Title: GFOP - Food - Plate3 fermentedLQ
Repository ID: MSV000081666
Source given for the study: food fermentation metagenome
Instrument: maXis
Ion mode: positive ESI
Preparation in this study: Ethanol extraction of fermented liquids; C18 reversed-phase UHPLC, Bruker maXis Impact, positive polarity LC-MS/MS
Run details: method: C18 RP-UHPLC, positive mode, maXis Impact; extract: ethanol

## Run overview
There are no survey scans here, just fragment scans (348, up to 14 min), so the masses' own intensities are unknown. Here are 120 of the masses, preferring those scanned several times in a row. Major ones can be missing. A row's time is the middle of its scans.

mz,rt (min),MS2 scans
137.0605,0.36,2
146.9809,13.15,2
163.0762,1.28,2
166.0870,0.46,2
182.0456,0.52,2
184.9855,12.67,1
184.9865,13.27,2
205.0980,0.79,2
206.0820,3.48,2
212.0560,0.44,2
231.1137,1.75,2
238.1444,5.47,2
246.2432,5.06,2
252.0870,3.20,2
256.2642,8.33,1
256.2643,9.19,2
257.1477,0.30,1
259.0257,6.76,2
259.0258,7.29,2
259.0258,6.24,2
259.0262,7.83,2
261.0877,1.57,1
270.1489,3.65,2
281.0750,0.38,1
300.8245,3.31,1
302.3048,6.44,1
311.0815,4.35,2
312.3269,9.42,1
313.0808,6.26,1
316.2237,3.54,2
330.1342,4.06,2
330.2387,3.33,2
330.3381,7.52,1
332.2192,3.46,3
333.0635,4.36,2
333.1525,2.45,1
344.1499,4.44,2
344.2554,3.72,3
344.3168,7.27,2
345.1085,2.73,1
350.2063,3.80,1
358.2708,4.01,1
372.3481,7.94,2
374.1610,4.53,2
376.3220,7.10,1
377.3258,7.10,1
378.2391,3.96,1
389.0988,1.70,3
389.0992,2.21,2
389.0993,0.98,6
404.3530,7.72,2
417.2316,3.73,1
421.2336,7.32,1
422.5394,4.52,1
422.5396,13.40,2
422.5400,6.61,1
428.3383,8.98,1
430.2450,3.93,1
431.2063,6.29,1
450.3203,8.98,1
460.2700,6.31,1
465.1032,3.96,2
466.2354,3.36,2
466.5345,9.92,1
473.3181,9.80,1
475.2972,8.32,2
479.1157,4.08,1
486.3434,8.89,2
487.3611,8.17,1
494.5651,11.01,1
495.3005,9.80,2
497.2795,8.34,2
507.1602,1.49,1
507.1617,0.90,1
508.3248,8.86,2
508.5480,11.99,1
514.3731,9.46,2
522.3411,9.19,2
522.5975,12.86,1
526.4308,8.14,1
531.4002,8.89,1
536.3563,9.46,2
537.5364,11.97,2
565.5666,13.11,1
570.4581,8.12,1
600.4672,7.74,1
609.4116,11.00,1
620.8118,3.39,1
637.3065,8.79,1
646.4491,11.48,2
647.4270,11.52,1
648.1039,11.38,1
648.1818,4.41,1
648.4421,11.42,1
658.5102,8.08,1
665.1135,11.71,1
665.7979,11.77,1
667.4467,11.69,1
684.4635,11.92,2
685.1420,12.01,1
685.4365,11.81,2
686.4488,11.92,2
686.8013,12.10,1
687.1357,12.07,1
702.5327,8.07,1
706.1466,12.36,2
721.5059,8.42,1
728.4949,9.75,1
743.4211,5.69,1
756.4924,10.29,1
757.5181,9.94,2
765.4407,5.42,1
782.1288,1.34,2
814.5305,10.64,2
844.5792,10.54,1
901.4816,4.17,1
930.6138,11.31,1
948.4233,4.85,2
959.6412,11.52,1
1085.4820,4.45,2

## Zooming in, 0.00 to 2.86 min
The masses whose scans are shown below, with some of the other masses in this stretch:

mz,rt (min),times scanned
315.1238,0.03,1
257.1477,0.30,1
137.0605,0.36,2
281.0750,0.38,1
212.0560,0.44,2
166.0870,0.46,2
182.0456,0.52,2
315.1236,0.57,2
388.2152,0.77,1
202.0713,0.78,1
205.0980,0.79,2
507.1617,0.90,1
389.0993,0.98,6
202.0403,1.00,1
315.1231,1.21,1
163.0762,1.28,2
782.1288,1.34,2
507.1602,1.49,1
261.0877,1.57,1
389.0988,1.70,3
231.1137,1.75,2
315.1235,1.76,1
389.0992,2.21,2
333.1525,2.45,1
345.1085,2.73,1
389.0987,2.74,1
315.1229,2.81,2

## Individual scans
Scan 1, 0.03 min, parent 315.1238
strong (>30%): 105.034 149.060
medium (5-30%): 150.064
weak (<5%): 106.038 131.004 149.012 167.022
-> Tentatively Diethylene glycol dibenzoate, O=C(OCCOCCOC(=O)c1ccccc1)c1ccccc1 (C18H18O5, [M+H]+).
Candidates for C18H18O5 [M+H]+, with the chance of each: Diethylene glycol dibenzoate, O=C(OCCOCCOC(=O)c1ccccc1)c1ccccc1: 69%; other: 31%
Peak assignments: 105.034: C7H5O+; 149.060: C9H9O2+ loss of C9H10O3

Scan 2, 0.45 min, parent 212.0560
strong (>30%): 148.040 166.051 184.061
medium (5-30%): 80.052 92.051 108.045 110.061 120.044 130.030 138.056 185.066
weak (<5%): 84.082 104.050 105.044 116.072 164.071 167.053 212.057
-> Likely formula C9H9NO5 ([M+H]+, ion C9H10NO5+).
Candidates for C9H9NO5 [M+H]+, with the chance of each: 4-(2-hydroxyethyl)pyridine-2,6-dicarboxylic acid, O=C(O)c1cc(CCO)cc(C(=O)O)n1: 23%; O=C(O)c1ccc(CC(O)C(=O)O)cn1 (in silico): 8%; O=C(O)C(=O)C=CC1=CNC(C(=O)O)C1: 3%; other: 66%
Peak assignments: 92.051: C6H6N+ loss of C3H4O5; 108.045: C6H6NO+ loss of C3H4O4; 110.061: C6H8NO+ loss of C3H2O4; 120.044: C7H6NO+ loss of C2H4O4; 138.056: C7H8NO2+ loss of C2H2O3; 148.040: C8H6NO2+ loss of CH2O2 + H2O; 166.051: C8H8NO3+ loss of CH2O2; 184.061: C8H10NO4+ loss of CO; 212.057: C9H10NO5+ (precursor)

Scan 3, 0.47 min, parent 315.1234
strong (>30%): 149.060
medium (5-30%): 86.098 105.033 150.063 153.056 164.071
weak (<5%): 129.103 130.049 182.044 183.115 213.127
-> Likely Diethylene glycol dibenzoate, O=C(OCCOCCOC(=O)c1ccccc1)c1ccccc1 (C18H18O5, [M+H]+). This scan alone may not settle the call.
Candidates for C18H18O5 [M+H]+, with the chance of each: Diethylene glycol dibenzoate, O=C(OCCOCCOC(=O)c1ccccc1)c1ccccc1: 77%; other: 23%
Peak assignments: 105.033: C7H5O+ benzoyl; 149.060: C9H9O2+ loss of C9H10O3

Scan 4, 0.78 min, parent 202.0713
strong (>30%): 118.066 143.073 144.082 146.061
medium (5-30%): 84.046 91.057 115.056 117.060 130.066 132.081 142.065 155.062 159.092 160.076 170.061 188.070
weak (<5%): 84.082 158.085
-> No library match. No confident formula. Fragments with one fitting formula: 132.081 C9H10N+.

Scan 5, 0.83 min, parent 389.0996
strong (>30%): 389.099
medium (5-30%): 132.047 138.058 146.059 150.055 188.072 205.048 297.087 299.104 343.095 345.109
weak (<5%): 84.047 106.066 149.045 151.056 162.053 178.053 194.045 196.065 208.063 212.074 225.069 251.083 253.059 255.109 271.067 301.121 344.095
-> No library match. No confident formula. Mass differences fit CO2 to 345.109, CH2O2 to 343.095. Fragments with one fitting formula: 106.066 C7H8N+.

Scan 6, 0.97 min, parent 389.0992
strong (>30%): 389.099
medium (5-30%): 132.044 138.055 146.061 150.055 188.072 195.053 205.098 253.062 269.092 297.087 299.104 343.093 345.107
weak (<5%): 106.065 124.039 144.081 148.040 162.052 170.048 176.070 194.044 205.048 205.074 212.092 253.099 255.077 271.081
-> Likely formula C18H16N2O8 ([M+H]+, ion C18H17N2O8+). This scan alone may not settle the call.
Candidates for C18H16N2O8 [M+H]+, with the chance of each: Betanidin, O=C(O)C1=NC(C(=O)O)CC(C=CN2c3cc(O)c(O)cc3CC2C(=O)O)=C1: 40%; other: 60%
Peak assignments: 106.065: C7H8N+; 124.039: C6H6NO2+; 132.044: C8H6NO+; 138.055: C7H8NO2+; 144.081: C10H10N+; 146.061: C9H8NO+; 148.040: C8H6NO2+; 150.055: C8H8NO2+; 170.048: C10H6N2O+•; 188.072: C11H10NO2+; 195.053: C9H9NO4+•; 205.074: C11H11NO3+•; 205.098: C11H13N2O2+ loss of C7H4O6; 253.062: C14H9N2O3+ loss of C4H8O5; 253.099: C15H13N2O2+ loss of C3H4O6; 255.077: C14H11N2O3+ loss of C4H6O5; 269.092: C15H13N2O3+ loss of C3H4O5; 297.087: C16H13N2O4+ loss of C2H4O4; 299.104: C16H15N2O4+ loss of C2H2O4; 343.093: C17H15N2O6+ loss of CH2O2; 389.099: C18H17N2O8+ (precursor)

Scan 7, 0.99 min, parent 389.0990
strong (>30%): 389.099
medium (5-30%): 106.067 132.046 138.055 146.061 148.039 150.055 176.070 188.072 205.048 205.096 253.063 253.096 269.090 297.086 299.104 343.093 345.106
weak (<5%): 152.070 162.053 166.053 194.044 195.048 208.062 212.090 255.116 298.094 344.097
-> Likely formula C18H16N2O8 ([M+H]+, ion C18H17N2O8+). This scan alone may not settle the call.
Peak assignments: 132.046: C8H6NO+; 138.055: C7H8NO2+; 146.061: C9H8NO+; 148.039: C8H6NO2+; 150.055: C8H8NO2+; 166.053: C11H6N2+•; 188.072: C11H10NO2+; 208.062: C10H10NO4+ loss of C8H7NO4; 253.063: C14H9N2O3+ loss of C4H8O5; 299.104: C16H15N2O4+ loss of C2H2O4; 343.093: C17H15N2O6+ loss of CH2O2; 389.099: C18H17N2O8+ (precursor)

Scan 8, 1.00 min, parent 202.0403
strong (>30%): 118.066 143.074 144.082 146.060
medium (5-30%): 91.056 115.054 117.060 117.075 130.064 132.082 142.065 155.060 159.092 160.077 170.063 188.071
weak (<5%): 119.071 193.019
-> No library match. No confident formula. Fragments with one fitting formula: 142.065 C10H8N+, 115.054 C9H7+.

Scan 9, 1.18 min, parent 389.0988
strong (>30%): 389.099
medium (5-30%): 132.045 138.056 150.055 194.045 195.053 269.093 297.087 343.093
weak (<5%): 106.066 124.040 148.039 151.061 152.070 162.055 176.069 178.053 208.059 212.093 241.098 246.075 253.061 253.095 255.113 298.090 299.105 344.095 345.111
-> Likely formula C18H16N2O8 ([M+H]+, ion C18H17N2O8+).
Peak assignments: 106.066: C7H8N+; 124.040: C6H6NO2+; 132.045: C8H6NO+; 138.056: C7H8NO2+; 150.055: C8H8NO2+; 194.045: C9H8NO4+ loss of C9H9NO4; 195.053: C9H9NO4+•; 241.098: C14H13N2O2+ loss of C4H4O6; 253.061: C14H9N2O3+ loss of C4H8O5; 255.113: C15H15N2O2+ loss of C3H2O6; 269.093: C15H13N2O3+ loss of C3H4O5; 297.087: C16H13N2O4+ loss of C2H4O4; 299.105: C16H15N2O4+ loss of C2H2O4; 343.093: C17H15N2O6+ loss of CH2O2; 345.111: C17H17N2O6+ loss of CO2; 389.099: C18H17N2O8+ (precursor)

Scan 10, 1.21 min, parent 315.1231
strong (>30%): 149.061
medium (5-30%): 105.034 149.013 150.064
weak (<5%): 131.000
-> Tentatively Diethylene glycol dibenzoate, O=C(OCCOCCOC(=O)c1ccccc1)c1ccccc1 (C18H18O5, [M+H]+).
Candidates for C18H18O5 [M+H]+, with the chance of each: Diethylene glycol dibenzoate, O=C(OCCOCCOC(=O)c1ccccc1)c1ccccc1: 69%; other: 31%
Peak assignments: 105.034: C7H5O+; 149.061: C9H9O2+ loss of C9H10O3

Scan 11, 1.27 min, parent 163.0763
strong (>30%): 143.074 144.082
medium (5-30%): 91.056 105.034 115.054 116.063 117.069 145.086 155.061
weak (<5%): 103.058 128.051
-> Best ion formula, uncertain: C10H11O2+. May be an in-source fragment. Some main peaks are unassigned, so the spectrum may be mixed.

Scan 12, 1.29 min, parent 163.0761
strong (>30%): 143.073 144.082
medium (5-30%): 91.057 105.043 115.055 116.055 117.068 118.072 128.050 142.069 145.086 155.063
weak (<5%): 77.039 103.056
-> Best ion formula, uncertain: C10H11O2+. May be an in-source fragment. Some main peaks are unassigned, so the spectrum may be mixed.

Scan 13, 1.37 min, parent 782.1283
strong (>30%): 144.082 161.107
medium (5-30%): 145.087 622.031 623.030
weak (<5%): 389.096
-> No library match. No confident formula. Fragments with one fitting formula: 161.107 C10H13N2+, 144.082 C10H10N+.

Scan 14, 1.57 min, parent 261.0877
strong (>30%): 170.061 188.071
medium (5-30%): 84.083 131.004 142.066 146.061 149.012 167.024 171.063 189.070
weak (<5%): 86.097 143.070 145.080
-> Tentatively O=C(O)C1Cc2c([nH]c3ccccc23)C(C(=O)O)N1 (C13H12N2O4, [M+H]+).
Candidates for C13H12N2O4 [M+H]+, with the chance of each: O=C(O)C1Cc2c([nH]c3ccccc23)C(C(=O)O)N1: 56%; other: 44%
Peak assignments: 142.066: C10H8N+ loss of C3H5NO4; 146.061: C9H8NO+ loss of C4H5NO3; 170.061: C11H8NO+ loss of C2H5NO3; 188.071: C11H10NO2+ loss of C2H3NO2

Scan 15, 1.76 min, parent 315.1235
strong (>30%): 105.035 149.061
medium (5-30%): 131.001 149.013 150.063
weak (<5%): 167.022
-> Tentatively Diethylene glycol dibenzoate, O=C(OCCOCCOC(=O)c1ccccc1)c1ccccc1 (C18H18O5, [M+H]+).
Candidates for C18H18O5 [M+H]+, with the chance of each: Diethylene glycol dibenzoate, O=C(OCCOCCOC(=O)c1ccccc1)c1ccccc1: 69%; other: 31%
Peak assignments: 105.035: C7H5O+; 149.061: C9H9O2+ loss of C9H10O3

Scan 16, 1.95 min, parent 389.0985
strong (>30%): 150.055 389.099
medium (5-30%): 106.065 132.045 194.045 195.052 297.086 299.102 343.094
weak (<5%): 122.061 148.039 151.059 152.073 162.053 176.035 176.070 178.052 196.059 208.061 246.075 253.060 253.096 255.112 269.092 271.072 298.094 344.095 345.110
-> Likely formula C18H16N2O8 ([M+H]+, ion C18H17N2O8+).
Peak assignments: 106.065: C7H8N+; 122.061: C7H8NO+; 132.045: C8H6NO+; 148.039: C8H6NO2+; 150.055: C8H8NO2+; 176.035: C9H6NO3+; 194.045: C9H8NO4+ loss of C9H9NO4; 195.052: C9H9NO4+•; 208.061: C10H10NO4+ loss of C8H7NO4; 253.060: C11H11NO6+•; 269.092: C15H13N2O3+ loss of C3H4O5; 271.072: C14H11N2O4+ loss of C4H6O4; 343.094: C17H15N2O6+ loss of CH2O2; 345.110: C17H17N2O6+ loss of CO2; 389.099: C18H17N2O8+ (precursor)

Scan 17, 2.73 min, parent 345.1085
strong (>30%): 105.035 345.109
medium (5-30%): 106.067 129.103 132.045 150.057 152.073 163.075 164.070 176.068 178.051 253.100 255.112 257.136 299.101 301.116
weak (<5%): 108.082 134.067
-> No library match. No confident formula. Fragments with one fitting formula: 129.103 C6H13N2O+, 108.082 C7H10N+.

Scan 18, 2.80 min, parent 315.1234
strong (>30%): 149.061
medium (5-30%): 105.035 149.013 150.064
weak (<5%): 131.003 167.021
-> Tentatively Diethylene glycol dibenzoate, O=C(OCCOCCOC(=O)c1ccccc1)c1ccccc1 (C18H18O5, [M+H]+).
Candidates for C18H18O5 [M+H]+, with the chance of each: Diethylene glycol dibenzoate, O=C(OCCOCCOC(=O)c1ccccc1)c1ccccc1: 69%; other: 31%
Peak assignments: 105.035: C7H5O+; 149.061: C9H9O2+ loss of C9H10O3

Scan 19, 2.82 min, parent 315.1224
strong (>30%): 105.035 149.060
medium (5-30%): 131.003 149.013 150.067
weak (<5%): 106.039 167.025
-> Tentatively Diethylene glycol dibenzoate, O=C(OCCOCCOC(=O)c1ccccc1)c1ccccc1 (C18H18O5, [M+H]+).
Candidates for C18H18O5 [M+H]+, with the chance of each: Diethylene glycol dibenzoate, O=C(OCCOCCOC(=O)c1ccccc1)c1ccccc1: 69%; other: 31%
Peak assignments: 105.035: C7H5O+; 149.060: C9H9O2+ loss of C9H10O3

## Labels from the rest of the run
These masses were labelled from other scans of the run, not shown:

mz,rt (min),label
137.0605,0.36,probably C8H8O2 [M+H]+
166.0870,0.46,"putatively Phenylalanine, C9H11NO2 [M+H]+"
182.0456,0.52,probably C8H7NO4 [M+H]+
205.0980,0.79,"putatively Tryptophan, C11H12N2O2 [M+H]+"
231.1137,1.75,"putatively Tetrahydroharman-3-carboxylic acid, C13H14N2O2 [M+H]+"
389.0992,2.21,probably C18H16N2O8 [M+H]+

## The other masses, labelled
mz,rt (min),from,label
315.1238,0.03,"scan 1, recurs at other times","tentatively Diethylene glycol dibenzoate, C18H18O5 [M+H]+, usually a lab contaminant (perhaps background, or a peak's tail)"
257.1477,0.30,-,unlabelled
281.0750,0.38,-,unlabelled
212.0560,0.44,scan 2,probably C9H9NO5 [M+H]+
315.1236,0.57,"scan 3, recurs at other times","likely Diethylene glycol dibenzoate, C18H18O5 [M+H]+, usually a lab contaminant (perhaps background, or a peak's tail)"
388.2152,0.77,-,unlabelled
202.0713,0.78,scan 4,unlabelled
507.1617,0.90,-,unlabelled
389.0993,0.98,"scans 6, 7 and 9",probably C18H16N2O8 [M+H]+
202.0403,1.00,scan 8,unlabelled
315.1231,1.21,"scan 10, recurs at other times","tentatively Diethylene glycol dibenzoate, C18H18O5 [M+H]+, usually a lab contaminant (perhaps background, or a peak's tail)"
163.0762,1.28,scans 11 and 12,tentatively C10H11O2+ (the spectrum may be mixed)
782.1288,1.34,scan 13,unlabelled
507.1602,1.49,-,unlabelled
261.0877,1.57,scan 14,"tentatively O=C(O)C1Cc2c([nH]c3ccccc23)C(C(=O)O)N1, C13H12N2O4 [M+H]+"
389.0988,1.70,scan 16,probably C18H16N2O8 [M+H]+
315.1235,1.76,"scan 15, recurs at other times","tentatively Diethylene glycol dibenzoate, C18H18O5 [M+H]+, usually a lab contaminant (perhaps background, or a peak's tail)"
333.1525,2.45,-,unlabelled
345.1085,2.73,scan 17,unlabelled
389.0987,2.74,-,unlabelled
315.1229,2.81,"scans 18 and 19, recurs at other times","tentatively Diethylene glycol dibenzoate, C18H18O5 [M+H]+, usually a lab contaminant (perhaps background, or a peak's tail)"